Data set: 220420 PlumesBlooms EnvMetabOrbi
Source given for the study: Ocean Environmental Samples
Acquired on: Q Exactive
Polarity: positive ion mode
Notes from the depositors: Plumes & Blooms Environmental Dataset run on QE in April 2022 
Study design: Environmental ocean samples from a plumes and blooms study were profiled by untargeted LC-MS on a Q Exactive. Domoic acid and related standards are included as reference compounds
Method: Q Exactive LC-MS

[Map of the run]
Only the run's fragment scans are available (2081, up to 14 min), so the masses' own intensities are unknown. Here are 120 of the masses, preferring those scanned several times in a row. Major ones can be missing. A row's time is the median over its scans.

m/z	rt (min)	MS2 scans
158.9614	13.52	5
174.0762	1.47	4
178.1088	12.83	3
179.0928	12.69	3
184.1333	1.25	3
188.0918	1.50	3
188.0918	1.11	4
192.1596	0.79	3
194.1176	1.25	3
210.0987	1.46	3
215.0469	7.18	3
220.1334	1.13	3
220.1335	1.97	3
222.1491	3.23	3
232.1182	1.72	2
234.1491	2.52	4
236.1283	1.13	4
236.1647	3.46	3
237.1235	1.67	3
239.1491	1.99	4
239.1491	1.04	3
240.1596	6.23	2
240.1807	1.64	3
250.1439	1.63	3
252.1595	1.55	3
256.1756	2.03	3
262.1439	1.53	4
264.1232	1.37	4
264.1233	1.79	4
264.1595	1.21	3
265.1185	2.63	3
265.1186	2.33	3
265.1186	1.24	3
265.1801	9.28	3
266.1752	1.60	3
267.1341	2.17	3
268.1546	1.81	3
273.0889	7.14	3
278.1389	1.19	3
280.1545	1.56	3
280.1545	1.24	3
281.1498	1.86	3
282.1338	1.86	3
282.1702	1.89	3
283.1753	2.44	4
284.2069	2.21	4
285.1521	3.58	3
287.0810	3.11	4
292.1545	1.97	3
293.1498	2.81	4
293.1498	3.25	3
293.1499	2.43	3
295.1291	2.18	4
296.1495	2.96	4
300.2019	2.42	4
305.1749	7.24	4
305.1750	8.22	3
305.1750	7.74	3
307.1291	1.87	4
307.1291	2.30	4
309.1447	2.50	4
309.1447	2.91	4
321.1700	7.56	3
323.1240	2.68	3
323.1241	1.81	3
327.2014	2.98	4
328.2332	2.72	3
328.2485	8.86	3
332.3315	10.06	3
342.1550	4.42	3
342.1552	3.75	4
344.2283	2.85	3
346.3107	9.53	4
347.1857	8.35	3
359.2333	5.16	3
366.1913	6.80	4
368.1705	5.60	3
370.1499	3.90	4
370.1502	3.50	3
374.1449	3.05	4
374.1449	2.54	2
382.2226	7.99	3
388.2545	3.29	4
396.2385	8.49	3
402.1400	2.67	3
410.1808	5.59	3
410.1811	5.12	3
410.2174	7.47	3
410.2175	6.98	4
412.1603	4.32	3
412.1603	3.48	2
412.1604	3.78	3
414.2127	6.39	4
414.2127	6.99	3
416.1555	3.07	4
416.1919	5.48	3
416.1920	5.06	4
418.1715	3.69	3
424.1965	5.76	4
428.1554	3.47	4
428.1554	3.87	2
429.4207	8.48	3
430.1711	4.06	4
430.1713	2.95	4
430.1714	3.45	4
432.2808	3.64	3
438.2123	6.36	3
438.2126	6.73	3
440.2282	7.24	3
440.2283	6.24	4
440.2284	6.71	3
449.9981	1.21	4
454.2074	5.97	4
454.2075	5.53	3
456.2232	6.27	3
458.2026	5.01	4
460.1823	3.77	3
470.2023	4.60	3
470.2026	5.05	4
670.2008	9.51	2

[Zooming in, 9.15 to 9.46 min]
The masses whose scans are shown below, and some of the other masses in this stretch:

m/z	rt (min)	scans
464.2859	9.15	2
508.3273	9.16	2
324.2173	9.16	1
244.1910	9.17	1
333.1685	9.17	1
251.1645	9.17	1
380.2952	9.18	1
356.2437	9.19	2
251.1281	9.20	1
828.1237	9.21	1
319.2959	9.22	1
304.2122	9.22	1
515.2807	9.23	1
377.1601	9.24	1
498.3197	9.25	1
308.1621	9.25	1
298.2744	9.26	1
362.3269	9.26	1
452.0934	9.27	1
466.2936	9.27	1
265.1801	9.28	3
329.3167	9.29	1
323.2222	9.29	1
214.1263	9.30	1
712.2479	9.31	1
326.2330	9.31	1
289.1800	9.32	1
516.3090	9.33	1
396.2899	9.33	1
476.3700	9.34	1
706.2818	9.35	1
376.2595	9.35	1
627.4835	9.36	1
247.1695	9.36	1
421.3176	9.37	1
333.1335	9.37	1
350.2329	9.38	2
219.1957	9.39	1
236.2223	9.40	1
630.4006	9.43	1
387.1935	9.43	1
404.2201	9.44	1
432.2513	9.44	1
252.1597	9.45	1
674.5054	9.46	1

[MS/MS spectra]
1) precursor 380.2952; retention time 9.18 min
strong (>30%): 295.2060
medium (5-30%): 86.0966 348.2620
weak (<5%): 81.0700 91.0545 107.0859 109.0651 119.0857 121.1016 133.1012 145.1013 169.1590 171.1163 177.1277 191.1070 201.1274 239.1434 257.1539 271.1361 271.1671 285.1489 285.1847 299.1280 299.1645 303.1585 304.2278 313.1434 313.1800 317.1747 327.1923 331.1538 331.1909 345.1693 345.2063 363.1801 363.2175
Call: Tentative formulas, best first: C26H38NO+, score 0.68. Assuming C26H38NO+: fragments: 295.2060 C21H27O+, 86.0966 C5H12N+.

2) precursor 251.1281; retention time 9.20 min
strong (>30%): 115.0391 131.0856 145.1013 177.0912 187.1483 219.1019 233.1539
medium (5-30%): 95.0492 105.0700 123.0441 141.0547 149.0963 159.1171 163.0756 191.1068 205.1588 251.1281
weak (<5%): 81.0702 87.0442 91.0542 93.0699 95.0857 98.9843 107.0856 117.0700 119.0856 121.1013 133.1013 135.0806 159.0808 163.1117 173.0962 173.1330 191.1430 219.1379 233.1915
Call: The ion is C14H19O4+. (p = 1.00).
Peak assignments:
m/z 251.1281 precursor
m/z 219.1019 C13H15O3+ (loss of CH4O)
m/z 191.1068 C12H15O2+ (loss of C2H4O2)
m/z 177.0912 C11H13O2+ (loss of C3H6O2)
m/z 163.0756 C10H11O2+ (loss of C4H8O2)
m/z 159.1171 C12H15+ (loss of C2H4O4)
m/z 149.0963 C10H13O+ (loss of C4H6O3)
m/z 145.1013 C11H13+ (loss of C3H6O4)
m/z 141.0547 C7H9O3+ (loss of C7H10O)
m/z 133.1013 C10H13+ (loss of C4H6O4)
m/z 131.0856 C10H11+ (loss of C4H8O4)
m/z 123.0441 C7H7O2+ (loss of C7H12O2)
m/z 119.0856 C9H11+ (loss of C5H8O4)
m/z 115.0391 C5H7O3+ (loss of C9H12O)
m/z 107.0856 C8H11+ (loss of C6H8O4)
m/z 105.0700 C8H9+ (loss of C6H10O4)
m/z 95.0492 C6H7O+ (loss of C8H12O3)
m/z 87.0442 C4H7O2+ (loss of C10H12O2)

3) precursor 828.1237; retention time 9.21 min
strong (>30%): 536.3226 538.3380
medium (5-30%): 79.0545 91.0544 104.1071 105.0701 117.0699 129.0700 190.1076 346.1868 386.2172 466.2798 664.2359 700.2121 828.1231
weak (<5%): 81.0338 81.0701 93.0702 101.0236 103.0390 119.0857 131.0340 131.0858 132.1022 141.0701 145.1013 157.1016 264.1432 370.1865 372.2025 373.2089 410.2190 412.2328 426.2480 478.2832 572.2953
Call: Fragments with one fitting formula: 129.0700 C10H9+, 117.0699 C9H9+, 105.0701 C8H9+, 104.1071 C5H14NO+, 91.0544 C7H7+, 79.0545 C6H7+.

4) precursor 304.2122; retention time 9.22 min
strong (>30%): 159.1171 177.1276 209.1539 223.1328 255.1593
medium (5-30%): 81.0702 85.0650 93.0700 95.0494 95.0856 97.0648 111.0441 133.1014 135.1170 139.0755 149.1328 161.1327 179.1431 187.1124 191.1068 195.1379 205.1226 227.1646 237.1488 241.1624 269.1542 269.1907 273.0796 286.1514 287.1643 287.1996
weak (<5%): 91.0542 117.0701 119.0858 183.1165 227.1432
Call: C15H30NO5+; most likely C15H26O5 as [M+NH4]+. No structure assigned. (p = 0.97).
Peak assignments:
m/z 255.1593 C14H23O4+
m/z 237.1488 C14H21O3+
m/z 227.1646 C13H23O3+ (loss of C2H7NO2)
m/z 223.1328 C13H19O3+
m/z 209.1539 C13H21O2+
m/z 205.1226 C13H17O2+
m/z 195.1379 C12H19O2+
m/z 191.1068 C12H15O2+
m/z 187.1124 C13H15O+
m/z 179.1431 C12H19O+
m/z 177.1276 C12H17O+
m/z 161.1327 C12H17+
m/z 159.1171 C12H15+
m/z 149.1328 C11H17+
m/z 139.0755 C8H11O2+
m/z 135.1170 C10H15+
m/z 133.1014 C10H13+
m/z 119.0858 C9H11+
m/z 111.0441 C6H7O2+
m/z 97.0648 C6H9O+
m/z 95.0856 C7H11+
m/z 95.0494 C6H7O+
m/z 93.0700 C7H9+
m/z 91.0542 C7H7+
m/z 85.0650 C5H9O+
m/z 81.0702 C6H9+

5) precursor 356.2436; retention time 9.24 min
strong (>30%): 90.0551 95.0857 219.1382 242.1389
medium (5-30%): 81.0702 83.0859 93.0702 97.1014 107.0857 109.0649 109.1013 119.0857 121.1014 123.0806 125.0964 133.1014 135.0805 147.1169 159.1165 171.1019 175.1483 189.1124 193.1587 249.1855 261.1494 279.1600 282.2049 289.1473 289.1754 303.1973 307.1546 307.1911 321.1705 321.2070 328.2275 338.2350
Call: The ion is C19H34NO5+. (p = 1.00). Likely class: Carboxylic acids and derivatives.
Peak assignments:
m/z 321.2070 C19H29O4+ (loss of H2O + NH3)
m/z 307.1911 C18H27O4+
m/z 279.1600 C16H23O4+
m/z 261.1494 C16H21O3+
m/z 249.1855 C16H25O2+ (loss of C3H9NO3)
m/z 242.1389 C12H20NO4+ (loss of C7H14O)
m/z 193.1587 C13H21O+ (loss of C6H13NO4)
m/z 189.1124 C9H17O4+ (loss of C10H17NO)
m/z 175.1483 C13H19+ (loss of C6H15NO5)
m/z 171.1019 C9H15O3+ (loss of C10H19NO2)
m/z 159.1165 C12H15+
m/z 147.1169 C11H15+
m/z 135.0805 C9H11O+
m/z 133.1014 C10H13+
m/z 125.0964 C8H13O+
m/z 123.0806 C8H11O+
m/z 121.1014 C9H13+
m/z 119.0857 C9H11+
m/z 109.1013 C8H13+
m/z 109.0649 C7H9O+
m/z 107.0857 C8H11+
m/z 97.1014 C7H13+
m/z 95.0857 C7H11+
m/z 93.0702 C7H9+
m/z 90.0551 C3H8NO2+
m/z 83.0859 C6H11+
m/z 81.0702 C6H9+

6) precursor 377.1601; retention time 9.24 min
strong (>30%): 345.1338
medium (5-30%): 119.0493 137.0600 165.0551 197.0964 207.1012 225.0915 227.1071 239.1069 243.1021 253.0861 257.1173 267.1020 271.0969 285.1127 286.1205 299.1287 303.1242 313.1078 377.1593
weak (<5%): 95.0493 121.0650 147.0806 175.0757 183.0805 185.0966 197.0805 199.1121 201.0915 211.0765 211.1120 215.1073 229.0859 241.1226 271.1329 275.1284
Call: C20H25O7+; most likely C20H24O7 as [M+H]+. No structure assigned. (p = 0.92).
Peak assignments:
m/z 377.1593 precursor
m/z 345.1338 C19H21O6+ (loss of CH4O)
m/z 313.1078 C18H17O5+
m/z 299.1287 C18H19O4+ (loss of C2H6O3)
m/z 285.1127 C17H17O4+ (loss of C3H8O3)
m/z 271.0969 C16H15O4+ (loss of C4H10O3)
m/z 267.1020 C17H15O3+
m/z 257.1173 C16H17O3+ (loss of C4H8O4)
m/z 243.1021 C15H15O3+ (loss of C5H10O4)
m/z 241.1226 C16H17O2+ (loss of C4H8O5)
m/z 239.1069 C16H15O2+ (loss of C4H10O5)
m/z 227.1071 C15H15O2+ (loss of C5H10O5)
m/z 225.0915 C15H13O2+ (loss of C5H12O5)
m/z 211.1120 C15H15O+ (loss of C5H10O6)
m/z 211.0765 C14H11O2+ (loss of C6H14O5)
m/z 207.1012 C12H15O3+ (loss of C8H10O4)
m/z 201.0915 C13H13O2+ (loss of C7H12O5)
m/z 199.1121 C14H15O+ (loss of C6H10O6)
m/z 197.0964 C14H13O+ (loss of C6H12O6)
m/z 183.0805 C13H11O+ (loss of C7H14O6)
m/z 165.0551 C9H9O3+
m/z 137.0600 C8H9O2+
m/z 121.0650 C8H9O+
m/z 119.0493 C8H7O+
m/z 95.0493 C6H7O+

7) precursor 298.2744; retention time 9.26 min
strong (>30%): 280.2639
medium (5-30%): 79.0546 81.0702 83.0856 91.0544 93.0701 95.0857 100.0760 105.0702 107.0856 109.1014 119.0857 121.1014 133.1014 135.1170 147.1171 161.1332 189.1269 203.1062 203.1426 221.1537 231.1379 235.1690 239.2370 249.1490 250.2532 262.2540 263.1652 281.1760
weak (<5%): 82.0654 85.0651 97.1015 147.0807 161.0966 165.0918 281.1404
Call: C18H36NO2+; most likely C18H35NO2 as [M+H]+. No structure assigned. (p = 0.86).
Peak assignments:
m/z 280.2639 C18H34NO+ (loss of H2O)
m/z 262.2540 C18H32N+ (loss of 2 H2O)
m/z 250.2532 C17H32N+ (loss of CH4O2)
m/z 239.2370 C16H31O+ (loss of C2H5NO)
m/z 161.1332 C12H17+
m/z 147.1171 C11H15+
m/z 135.1170 C10H15+
m/z 133.1014 C10H13+
m/z 121.1014 C9H13+
m/z 119.0857 C9H11+
m/z 109.1014 C8H13+ (loss of C10H23NO2)
m/z 107.0856 C8H11+
m/z 105.0702 C8H9+
m/z 100.0760 C5H10NO+ (loss of C13H26O)
m/z 97.1015 C7H13+
m/z 95.0857 C7H11+
m/z 93.0701 C7H9+
m/z 91.0544 C7H7+
m/z 85.0651 C5H9O+
m/z 83.0856 C6H11+
m/z 82.0654 C5H8N+
m/z 81.0702 C6H9+
m/z 79.0546 C6H7+

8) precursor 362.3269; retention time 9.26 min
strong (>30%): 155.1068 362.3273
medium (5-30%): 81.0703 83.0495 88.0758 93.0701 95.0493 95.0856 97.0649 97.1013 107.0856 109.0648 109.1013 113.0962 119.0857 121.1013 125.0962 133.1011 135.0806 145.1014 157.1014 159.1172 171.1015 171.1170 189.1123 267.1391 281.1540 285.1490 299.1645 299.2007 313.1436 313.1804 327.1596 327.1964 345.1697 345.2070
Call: The ion is C20H44NO4+. Another ion of the same compound would help confirm this. (p = 0.91).
Peak assignments:
m/z 362.3273 precursor
m/z 189.1123 C9H17O4+
m/z 171.1015 C9H15O3+
m/z 159.1172 C12H15+
m/z 155.1068 C9H15O2+
m/z 145.1014 C11H13+
m/z 135.0806 C9H11O+
m/z 133.1011 C10H13+
m/z 125.0962 C8H13O+
m/z 121.1013 C9H13+
m/z 119.0857 C9H11+
m/z 113.0962 C7H13O+
m/z 109.1013 C8H13+
m/z 109.0648 C7H9O+
m/z 107.0856 C8H11+
m/z 97.1013 C7H13+
m/z 97.0649 C6H9O+
m/z 95.0856 C7H11+
m/z 95.0493 C6H7O+
m/z 93.0701 C7H9+
m/z 88.0758 C4H10NO+
m/z 83.0495 C5H7O+
m/z 81.0703 C6H9+

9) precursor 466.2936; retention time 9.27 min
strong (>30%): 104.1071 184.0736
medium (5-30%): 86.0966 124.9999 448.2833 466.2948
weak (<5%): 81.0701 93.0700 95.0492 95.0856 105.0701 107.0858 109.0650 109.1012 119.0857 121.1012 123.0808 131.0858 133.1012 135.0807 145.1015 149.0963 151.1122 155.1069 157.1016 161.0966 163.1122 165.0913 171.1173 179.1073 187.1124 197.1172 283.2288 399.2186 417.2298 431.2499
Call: Lipid: LPC 14:1 (C22H44NO7P, [M+H]+).
Peak assignments:
m/z 466.2948 precursor
m/z 448.2833 C22H43NO6P+ (loss of H2O)
m/z 184.0736 C5H15NO4P+
m/z 124.9999 C2H6O4P+
m/z 109.1012 C8H13+
m/z 109.0650 C7H9O+
m/z 104.1071 C5H14NO+
m/z 95.0856 C7H11+
m/z 86.0966 C5H12N+

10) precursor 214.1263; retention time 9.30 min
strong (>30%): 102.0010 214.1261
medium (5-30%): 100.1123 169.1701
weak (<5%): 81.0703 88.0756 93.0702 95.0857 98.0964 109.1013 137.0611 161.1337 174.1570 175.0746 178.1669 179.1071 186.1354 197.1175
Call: The ion is C11H20NOS+. (p = 1.00).
Peak assignments:
m/z 214.1261 precursor
m/z 102.0010 C3H4NOS+ (loss of C8H16)
m/z 100.1123 C6H14N+ (loss of C5H6OS)

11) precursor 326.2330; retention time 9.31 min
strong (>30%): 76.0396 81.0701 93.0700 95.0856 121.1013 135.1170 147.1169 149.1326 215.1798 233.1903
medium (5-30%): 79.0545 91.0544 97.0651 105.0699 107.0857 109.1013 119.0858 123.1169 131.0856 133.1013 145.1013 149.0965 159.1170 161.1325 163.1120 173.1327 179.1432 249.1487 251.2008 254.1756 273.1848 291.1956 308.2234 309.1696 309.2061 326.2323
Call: The ion is C18H32NO4+. (p = 0.99). Likely class: Carboxylic acids and derivatives.
Peak assignments:
m/z 326.2323 precursor
m/z 309.2061 C18H29O4+ (loss of NH3)
m/z 308.2234 C18H30NO3+ (loss of H2O)
m/z 291.1956 C18H27O3+ (loss of H2O + NH3)
m/z 273.1848 C18H25O2+ (loss of 2 H2O + NH3)
m/z 254.1756 C14H24NO3+ (loss of C4H8O)
m/z 251.2008 C16H27O2+ (loss of C2H5NO2)
m/z 249.1487 C15H21O3+
m/z 233.1903 C16H25O+ (loss of C2H7NO3)
m/z 215.1798 C16H23+
m/z 179.1432 C12H19O+ (loss of C6H13NO3)
m/z 173.1327 C13H17+
m/z 163.1120 C11H15O+ (loss of C7H17NO3)
m/z 161.1325 C12H17+ (loss of C6H15NO4)
m/z 159.1170 C12H15+
m/z 149.1326 C11H17+ (loss of C7H15NO4)
m/z 149.0965 C10H13O+ (loss of C8H19NO3)
m/z 147.1169 C11H15+ (loss of C7H17NO4)
m/z 145.1013 C11H13+
m/z 135.1170 C10H15+ (loss of C8H17NO4)
m/z 133.1013 C10H13+ (loss of C8H19NO4)
m/z 131.0856 C10H11+
m/z 123.1169 C9H15+
m/z 121.1013 C9H13+
m/z 119.0858 C9H11+
m/z 109.1013 C8H13+
m/z 107.0857 C8H11+
m/z 105.0699 C8H9+
m/z 97.0651 C6H9O+
m/z 95.0856 C7H11+
m/z 93.0700 C7H9+
m/z 91.0544 C7H7+
m/z 81.0701 C6H9+
m/z 79.0545 C6H7+
m/z 76.0396 C2H6NO2+

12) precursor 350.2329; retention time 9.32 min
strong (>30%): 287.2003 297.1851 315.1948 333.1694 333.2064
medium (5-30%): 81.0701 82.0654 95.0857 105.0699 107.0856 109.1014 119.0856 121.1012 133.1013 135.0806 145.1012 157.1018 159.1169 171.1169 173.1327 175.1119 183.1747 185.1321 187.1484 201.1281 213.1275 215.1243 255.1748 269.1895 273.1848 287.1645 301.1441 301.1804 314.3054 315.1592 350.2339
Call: C20H32NO4+; most likely C20H28O4 as [M+NH4]+. No structure assigned. (p = 0.98).
Peak assignments:
m/z 350.2339 precursor
m/z 333.2064 C20H29O4+ (loss of NH3)
m/z 301.1804 C19H25O3+
m/z 297.1851 C20H25O2+ (loss of 2 H2O + NH3)
m/z 287.2003 C19H27O2+ (loss of CH5NO2)
m/z 287.1645 C18H23O3+
m/z 273.1848 C18H25O2+ (loss of C2H7NO2)
m/z 269.1895 C19H25O+
m/z 255.1748 C18H23O+
m/z 201.1281 C14H17O+ (loss of C6H15NO3)
m/z 187.1484 C14H19+ (loss of C6H13NO4)
m/z 185.1321 C14H17+ (loss of C6H15NO4)
m/z 183.1747 C12H23O+ (loss of C8H9NO3)
m/z 175.1119 C12H15O+ (loss of C8H17NO3)
m/z 173.1327 C13H17+ (loss of C7H15NO4)
m/z 171.1169 C13H15+ (loss of C7H17NO4)
m/z 159.1169 C12H15+ (loss of C8H17NO4)
m/z 157.1018 C12H13+ (loss of C8H19NO4)
m/z 145.1012 C11H13+
m/z 135.0806 C9H11O+
m/z 133.1013 C10H13+
m/z 121.1012 C9H13+
m/z 119.0856 C9H11+
m/z 109.1014 C8H13+
m/z 107.0856 C8H11+
m/z 105.0699 C8H9+
m/z 95.0857 C7H11+
m/z 81.0701 C6H9+

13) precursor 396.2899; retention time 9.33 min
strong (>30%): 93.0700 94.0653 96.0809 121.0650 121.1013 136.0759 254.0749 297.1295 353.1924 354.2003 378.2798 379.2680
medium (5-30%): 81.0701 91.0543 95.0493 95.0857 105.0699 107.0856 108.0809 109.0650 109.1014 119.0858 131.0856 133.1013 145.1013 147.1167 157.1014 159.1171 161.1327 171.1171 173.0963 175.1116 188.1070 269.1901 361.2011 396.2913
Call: The ion is C26H38NO2+. (p = 0.99).
Peak assignments:
m/z 396.2913 precursor
m/z 378.2798 C26H36NO+ (loss of H2O)
m/z 269.1901 C19H25O+ (loss of C7H13NO)
m/z 188.1070 C12H14NO+
m/z 175.1116 C12H15O+
m/z 173.0963 C12H13O+
m/z 171.1171 C13H15+
m/z 161.1327 C12H17+
m/z 159.1171 C12H15+
m/z 157.1014 C12H13+
m/z 147.1167 C11H15+
m/z 145.1013 C11H13+
m/z 136.0759 C8H10NO+
m/z 133.1013 C10H13+
m/z 131.0856 C10H11+
m/z 121.1013 C9H13+
m/z 121.0650 C8H9O+
m/z 119.0858 C9H11+
m/z 109.1014 C8H13+
m/z 109.0650 C7H9O+
m/z 108.0809 C7H10N+
m/z 107.0856 C8H11+
m/z 105.0699 C8H9+
m/z 96.0809 C6H10N+
m/z 95.0857 C7H11+
m/z 95.0493 C6H7O+
m/z 94.0653 C6H8N+
m/z 93.0700 C7H9+
m/z 91.0543 C7H7+
m/z 81.0701 C6H9+

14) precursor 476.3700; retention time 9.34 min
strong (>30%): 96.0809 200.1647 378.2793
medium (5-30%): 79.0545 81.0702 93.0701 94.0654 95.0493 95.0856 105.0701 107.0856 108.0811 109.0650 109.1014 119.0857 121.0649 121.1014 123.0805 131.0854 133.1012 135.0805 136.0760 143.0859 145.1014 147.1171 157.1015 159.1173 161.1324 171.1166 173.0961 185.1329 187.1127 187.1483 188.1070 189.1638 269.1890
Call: Fragments with one fitting formula: 171.1166 C13H15+, 161.1324 C12H17+, 159.1173 C12H15+, 157.1015 C12H13+, 147.1171 C11H15+, 145.1014 C11H13+, 143.0859 C11H11+, 136.0760 C8H10NO+, 135.0805 C9H11O+, 133.1012 C10H13+, 131.0854 C10H11+, 123.0805 C8H11O+, 121.1014 C9H13+, 121.0649 C8H9O+, 119.0857 C9H11+, 109.1014 C8H13+, 109.0650 C7H9O+, 108.0811 C7H10N+, 107.0856 C8H11+, 105.0701 C8H9+, 96.0809 C6H10N+, 95.0856 C7H11+, 95.0493 C6H7O+, 94.0654 C6H8N+, 93.0701 C7H9+, 81.0702 C6H9+, 79.0545 C6H7+.

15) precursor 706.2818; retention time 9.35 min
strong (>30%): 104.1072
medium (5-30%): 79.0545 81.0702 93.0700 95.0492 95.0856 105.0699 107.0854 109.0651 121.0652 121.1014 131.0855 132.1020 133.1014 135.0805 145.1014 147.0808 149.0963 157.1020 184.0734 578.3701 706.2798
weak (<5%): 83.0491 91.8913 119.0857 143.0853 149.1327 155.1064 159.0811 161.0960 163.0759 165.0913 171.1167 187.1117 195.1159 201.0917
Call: Fragments with one fitting formula: 149.0963 C10H13O+, 145.1014 C11H13+, 135.0805 C9H11O+, 133.1014 C10H13+, 132.1020 C6H14NO2+, 131.0855 C10H11+, 121.1014 C9H13+, 121.0652 C8H9O+, 109.0651 C7H9O+, 107.0854 C8H11+, 105.0699 C8H9+, 104.1072 C5H14NO+, 95.0856 C7H11+, 95.0492 C6H7O+, 93.0700 C7H9+, 81.0702 C6H9+, 79.0545 C6H7+.

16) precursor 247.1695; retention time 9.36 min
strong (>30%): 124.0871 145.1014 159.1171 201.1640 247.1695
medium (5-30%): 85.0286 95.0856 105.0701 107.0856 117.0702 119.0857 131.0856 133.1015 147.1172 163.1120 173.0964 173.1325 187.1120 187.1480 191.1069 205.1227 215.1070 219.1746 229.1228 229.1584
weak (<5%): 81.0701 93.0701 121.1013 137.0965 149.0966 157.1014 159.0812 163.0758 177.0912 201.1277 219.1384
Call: The ion is C16H23O2+. (p = 1.00).
Peak assignments:
m/z 247.1695 precursor
m/z 229.1584 C16H21O+ (loss of H2O)
m/z 219.1746 C15H23O+ (loss of CO)
m/z 219.1384 C14H19O2+ (loss of C2H4)
m/z 205.1227 C13H17O2+ (loss of C3H6)
m/z 201.1640 C15H21+ (loss of CH2O2)
m/z 201.1277 C14H17O+ (loss of C2H6O)
m/z 191.1069 C12H15O2+ (loss of C4H8)
m/z 187.1480 C14H19+ (loss of C2H4O2)
m/z 187.1120 C13H15O+ (loss of C3H8O)
m/z 177.0912 C11H13O2+ (loss of C5H10)
m/z 173.1325 C13H17+ (loss of C3H6O2)
m/z 173.0964 C12H13O+ (loss of C4H10O)
m/z 163.1120 C11H15O+ (loss of C5H8O)
m/z 163.0758 C10H11O2+ (loss of C6H12)
m/z 159.1171 C12H15+ (loss of C4H8O2)
m/z 159.0812 C11H11O+ (loss of C5H12O)
m/z 157.1014 C12H13+ (loss of C4H10O2)
m/z 149.0966 C10H13O+ (loss of C6H10O)
m/z 147.1172 C11H15+ (loss of C5H8O2)
m/z 145.1014 C11H13+ (loss of C5H10O2)
m/z 137.0965 C9H13O+ (loss of C7H10O)
m/z 133.1015 C10H13+ (loss of C6H10O2)
m/z 131.0856 C10H11+ (loss of C6H12O2)
m/z 121.1013 C9H13+ (loss of C7H10O2)
m/z 119.0857 C9H11+ (loss of C7H12O2)
m/z 117.0702 C9H9+ (loss of C7H14O2)
m/z 107.0856 C8H11+ (loss of C8H12O2)
m/z 105.0701 C8H9+ (loss of C8H14O2)
m/z 95.0856 C7H11+ (loss of C9H12O2)
m/z 93.0701 C7H9+ (loss of C9H14O2)
m/z 85.0286 C4H5O2+ (loss of C12H18)
m/z 81.0701 C6H9+ (loss of C10H14O2)

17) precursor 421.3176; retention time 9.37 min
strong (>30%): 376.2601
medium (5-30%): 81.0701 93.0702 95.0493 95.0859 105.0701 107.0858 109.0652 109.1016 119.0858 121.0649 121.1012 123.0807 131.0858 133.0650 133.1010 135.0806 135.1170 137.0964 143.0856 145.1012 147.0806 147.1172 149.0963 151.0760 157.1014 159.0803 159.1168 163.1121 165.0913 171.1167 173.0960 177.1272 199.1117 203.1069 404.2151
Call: Tentative formulas, best first: C23H41N4O3+, score 0.64. Top candidate: [M+H]+ of C23H40N4O3. Assuming C23H41N4O3+: assigned ions: 376.2601 C21H34N3O3+, 203.1069 C13H15O2+, 199.1117 C14H15O+, 177.1272 C12H17O+, 173.0960 C12H13O+, 171.1167 C13H15+, 165.0913 C10H13O2+, 163.1121 C11H15O+, 159.1168 C12H15+, 159.0803 C11H11O+, 157.1014 C12H13+, 151.0760 C9H11O2+, 149.0963 C10H13O+, 147.1172 C11H15+, 147.0806 C10H11O+, 145.1012 C11H13+, 143.0856 C11H11+, 137.0964 C9H13O+, 135.1170 C10H15+, 135.0806 C9H11O+, 133.1010 C10H13+, 133.0650 C9H9O+, 131.0858 C10H11+, 123.0807 C8H11O+, 121.1012 C9H13+, 121.0649 C8H9O+, 119.0858 C9H11+, 109.1016 C8H13+, 109.0652 C7H9O+, 107.0858 C8H11+, 105.0701 C8H9+, 95.0859 C7H11+, 95.0493 C6H7O+, 93.0702 C7H9+, 81.0701 C6H9+. Neutral losses: C2H7N to 376.2601.

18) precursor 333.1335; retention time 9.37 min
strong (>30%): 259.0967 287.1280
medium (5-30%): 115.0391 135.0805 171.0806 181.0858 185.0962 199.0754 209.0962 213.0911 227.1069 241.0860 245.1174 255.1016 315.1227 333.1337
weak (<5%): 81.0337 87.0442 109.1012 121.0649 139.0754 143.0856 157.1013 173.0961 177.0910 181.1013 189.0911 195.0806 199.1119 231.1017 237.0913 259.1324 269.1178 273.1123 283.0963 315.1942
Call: C18H21O6+; most likely C18H20O6 as [M+H]+. No structure assigned. (p = 0.90).
Peak assignments:
m/z 333.1337 precursor
m/z 315.1227 C18H19O5+ (loss of H2O)
m/z 287.1280 C17H19O4+ (loss of CH2O2)
m/z 273.1123 C16H17O4+ (loss of C2H4O2)
m/z 259.0967 C15H15O4+ (loss of C3H6O2)
m/z 255.1016 C16H15O3+ (loss of C2H6O3)
m/z 245.1174 C15H17O3+ (loss of C3H4O3)
m/z 241.0860 C15H13O3+ (loss of C3H8O3)
m/z 227.1069 C15H15O2+ (loss of C3H6O4)
m/z 213.0911 C14H13O2+ (loss of C4H8O4)
m/z 209.0962 C15H13O+ (loss of C3H8O5)
m/z 199.1119 C14H15O+ (loss of C4H6O5)
m/z 199.0754 C13H11O2+ (loss of C5H10O4)
m/z 195.0806 C14H11O+ (loss of C4H10O5)
m/z 185.0962 C13H13O+ (loss of C5H8O5)
m/z 181.0858 C10H13O3+ (loss of C8H8O3)
m/z 171.0806 C12H11O+ (loss of C6H10O5)
m/z 135.0805 C9H11O+ (loss of C9H10O5)
m/z 115.0391 C5H7O3+

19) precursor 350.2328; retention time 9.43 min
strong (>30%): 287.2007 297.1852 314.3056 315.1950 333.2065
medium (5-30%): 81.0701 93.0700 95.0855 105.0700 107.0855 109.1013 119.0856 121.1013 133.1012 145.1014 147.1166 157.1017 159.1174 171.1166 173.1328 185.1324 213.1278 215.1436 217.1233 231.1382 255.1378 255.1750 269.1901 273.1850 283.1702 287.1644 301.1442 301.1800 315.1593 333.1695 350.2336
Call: C20H32NO4+; most likely C20H28O4 as [M+NH4]+. No structure assigned. (p = 0.98).
Peak assignments:
m/z 350.2336 precursor
m/z 333.2065 C20H29O4+ (loss of NH3)
m/z 315.1950 C20H27O3+ (loss of H2O + NH3)
m/z 301.1800 C19H25O3+
m/z 297.1852 C20H25O2+ (loss of 2 H2O + NH3)
m/z 287.2007 C19H27O2+ (loss of CH5NO2)
m/z 287.1644 C18H23O3+
m/z 283.1702 C19H23O2+
m/z 273.1850 C18H25O2+ (loss of C2H7NO2)
m/z 269.1901 C19H25O+
m/z 255.1750 C18H23O+
m/z 255.1378 C17H19O2+
m/z 231.1382 C15H19O2+ (loss of C5H13NO2)
m/z 217.1233 C14H17O2+ (loss of C6H15NO2)
m/z 215.1436 C15H19O+ (loss of C5H13NO3)
m/z 185.1324 C14H17+ (loss of C6H15NO4)
m/z 173.1328 C13H17+ (loss of C7H15NO4)
m/z 171.1166 C13H15+ (loss of C7H17NO4)
m/z 159.1174 C12H15+ (loss of C8H17NO4)
m/z 157.1017 C12H13+ (loss of C8H19NO4)
m/z 147.1166 C11H15+
m/z 145.1014 C11H13+
m/z 133.1012 C10H13+
m/z 121.1013 C9H13+
m/z 119.0856 C9H11+
m/z 109.1013 C8H13+
m/z 107.0855 C8H11+
m/z 105.0700 C8H9+
m/z 95.0855 C7H11+
m/z 93.0700 C7H9+
m/z 81.0701 C6H9+

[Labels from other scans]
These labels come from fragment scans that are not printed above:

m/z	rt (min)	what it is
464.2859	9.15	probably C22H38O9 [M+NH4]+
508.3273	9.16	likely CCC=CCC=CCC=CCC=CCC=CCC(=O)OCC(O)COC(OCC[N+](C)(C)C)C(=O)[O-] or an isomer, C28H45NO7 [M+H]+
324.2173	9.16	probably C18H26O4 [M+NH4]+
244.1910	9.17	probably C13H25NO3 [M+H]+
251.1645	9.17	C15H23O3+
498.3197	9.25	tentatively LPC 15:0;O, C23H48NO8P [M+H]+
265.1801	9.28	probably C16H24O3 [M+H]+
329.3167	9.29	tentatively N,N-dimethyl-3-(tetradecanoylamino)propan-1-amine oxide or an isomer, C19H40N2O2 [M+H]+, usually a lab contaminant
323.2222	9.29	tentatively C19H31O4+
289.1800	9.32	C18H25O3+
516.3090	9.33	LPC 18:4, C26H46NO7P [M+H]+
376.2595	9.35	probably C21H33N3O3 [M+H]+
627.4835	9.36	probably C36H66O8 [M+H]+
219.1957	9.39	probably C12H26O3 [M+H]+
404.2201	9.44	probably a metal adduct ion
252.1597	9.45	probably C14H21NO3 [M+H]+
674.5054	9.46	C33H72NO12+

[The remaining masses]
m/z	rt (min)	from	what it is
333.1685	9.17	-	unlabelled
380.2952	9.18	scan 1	unlabelled
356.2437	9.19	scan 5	C19H34NO5+
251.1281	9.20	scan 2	C14H19O4+
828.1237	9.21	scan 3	unlabelled
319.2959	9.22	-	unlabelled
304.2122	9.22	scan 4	probably C15H26O5 [M+NH4]+
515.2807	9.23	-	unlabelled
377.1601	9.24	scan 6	probably C20H24O7 [M+H]+
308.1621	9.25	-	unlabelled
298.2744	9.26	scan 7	probably C18H35NO2 [M+H]+
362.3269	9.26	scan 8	probably C20H44NO4+
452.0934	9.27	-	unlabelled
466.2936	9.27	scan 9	LPC 14:1, C22H44NO7P [M+H]+
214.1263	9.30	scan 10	C11H20NOS+
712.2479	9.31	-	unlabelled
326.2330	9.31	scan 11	C18H32NO4+
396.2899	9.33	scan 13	C26H38NO2+
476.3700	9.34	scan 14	unlabelled
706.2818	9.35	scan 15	unlabelled
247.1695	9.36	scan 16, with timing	probably [M+H-H2O]+ of the molecule that gives 265.1801 (C16H24O3)
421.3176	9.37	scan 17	unlabelled
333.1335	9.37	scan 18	probably C18H20O6 [M+H]+
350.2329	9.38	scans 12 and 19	probably C20H28O4 [M+NH4]+
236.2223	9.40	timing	probably [M+NH4]+ of the molecule that gives 219.1957 (C12H26O3)
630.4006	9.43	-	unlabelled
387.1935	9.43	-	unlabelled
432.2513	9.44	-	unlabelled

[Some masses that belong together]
- At 9.28 min, 2 masses probably come from one molecule, C16H24O3: 265.1801 [M+H]+ and 247.1695 [M+H-H2O]+.
- At 9.39 min, 2 masses probably come from one molecule, C12H26O3: 219.1957 [M+H]+ and 236.2223 [M+NH4]+.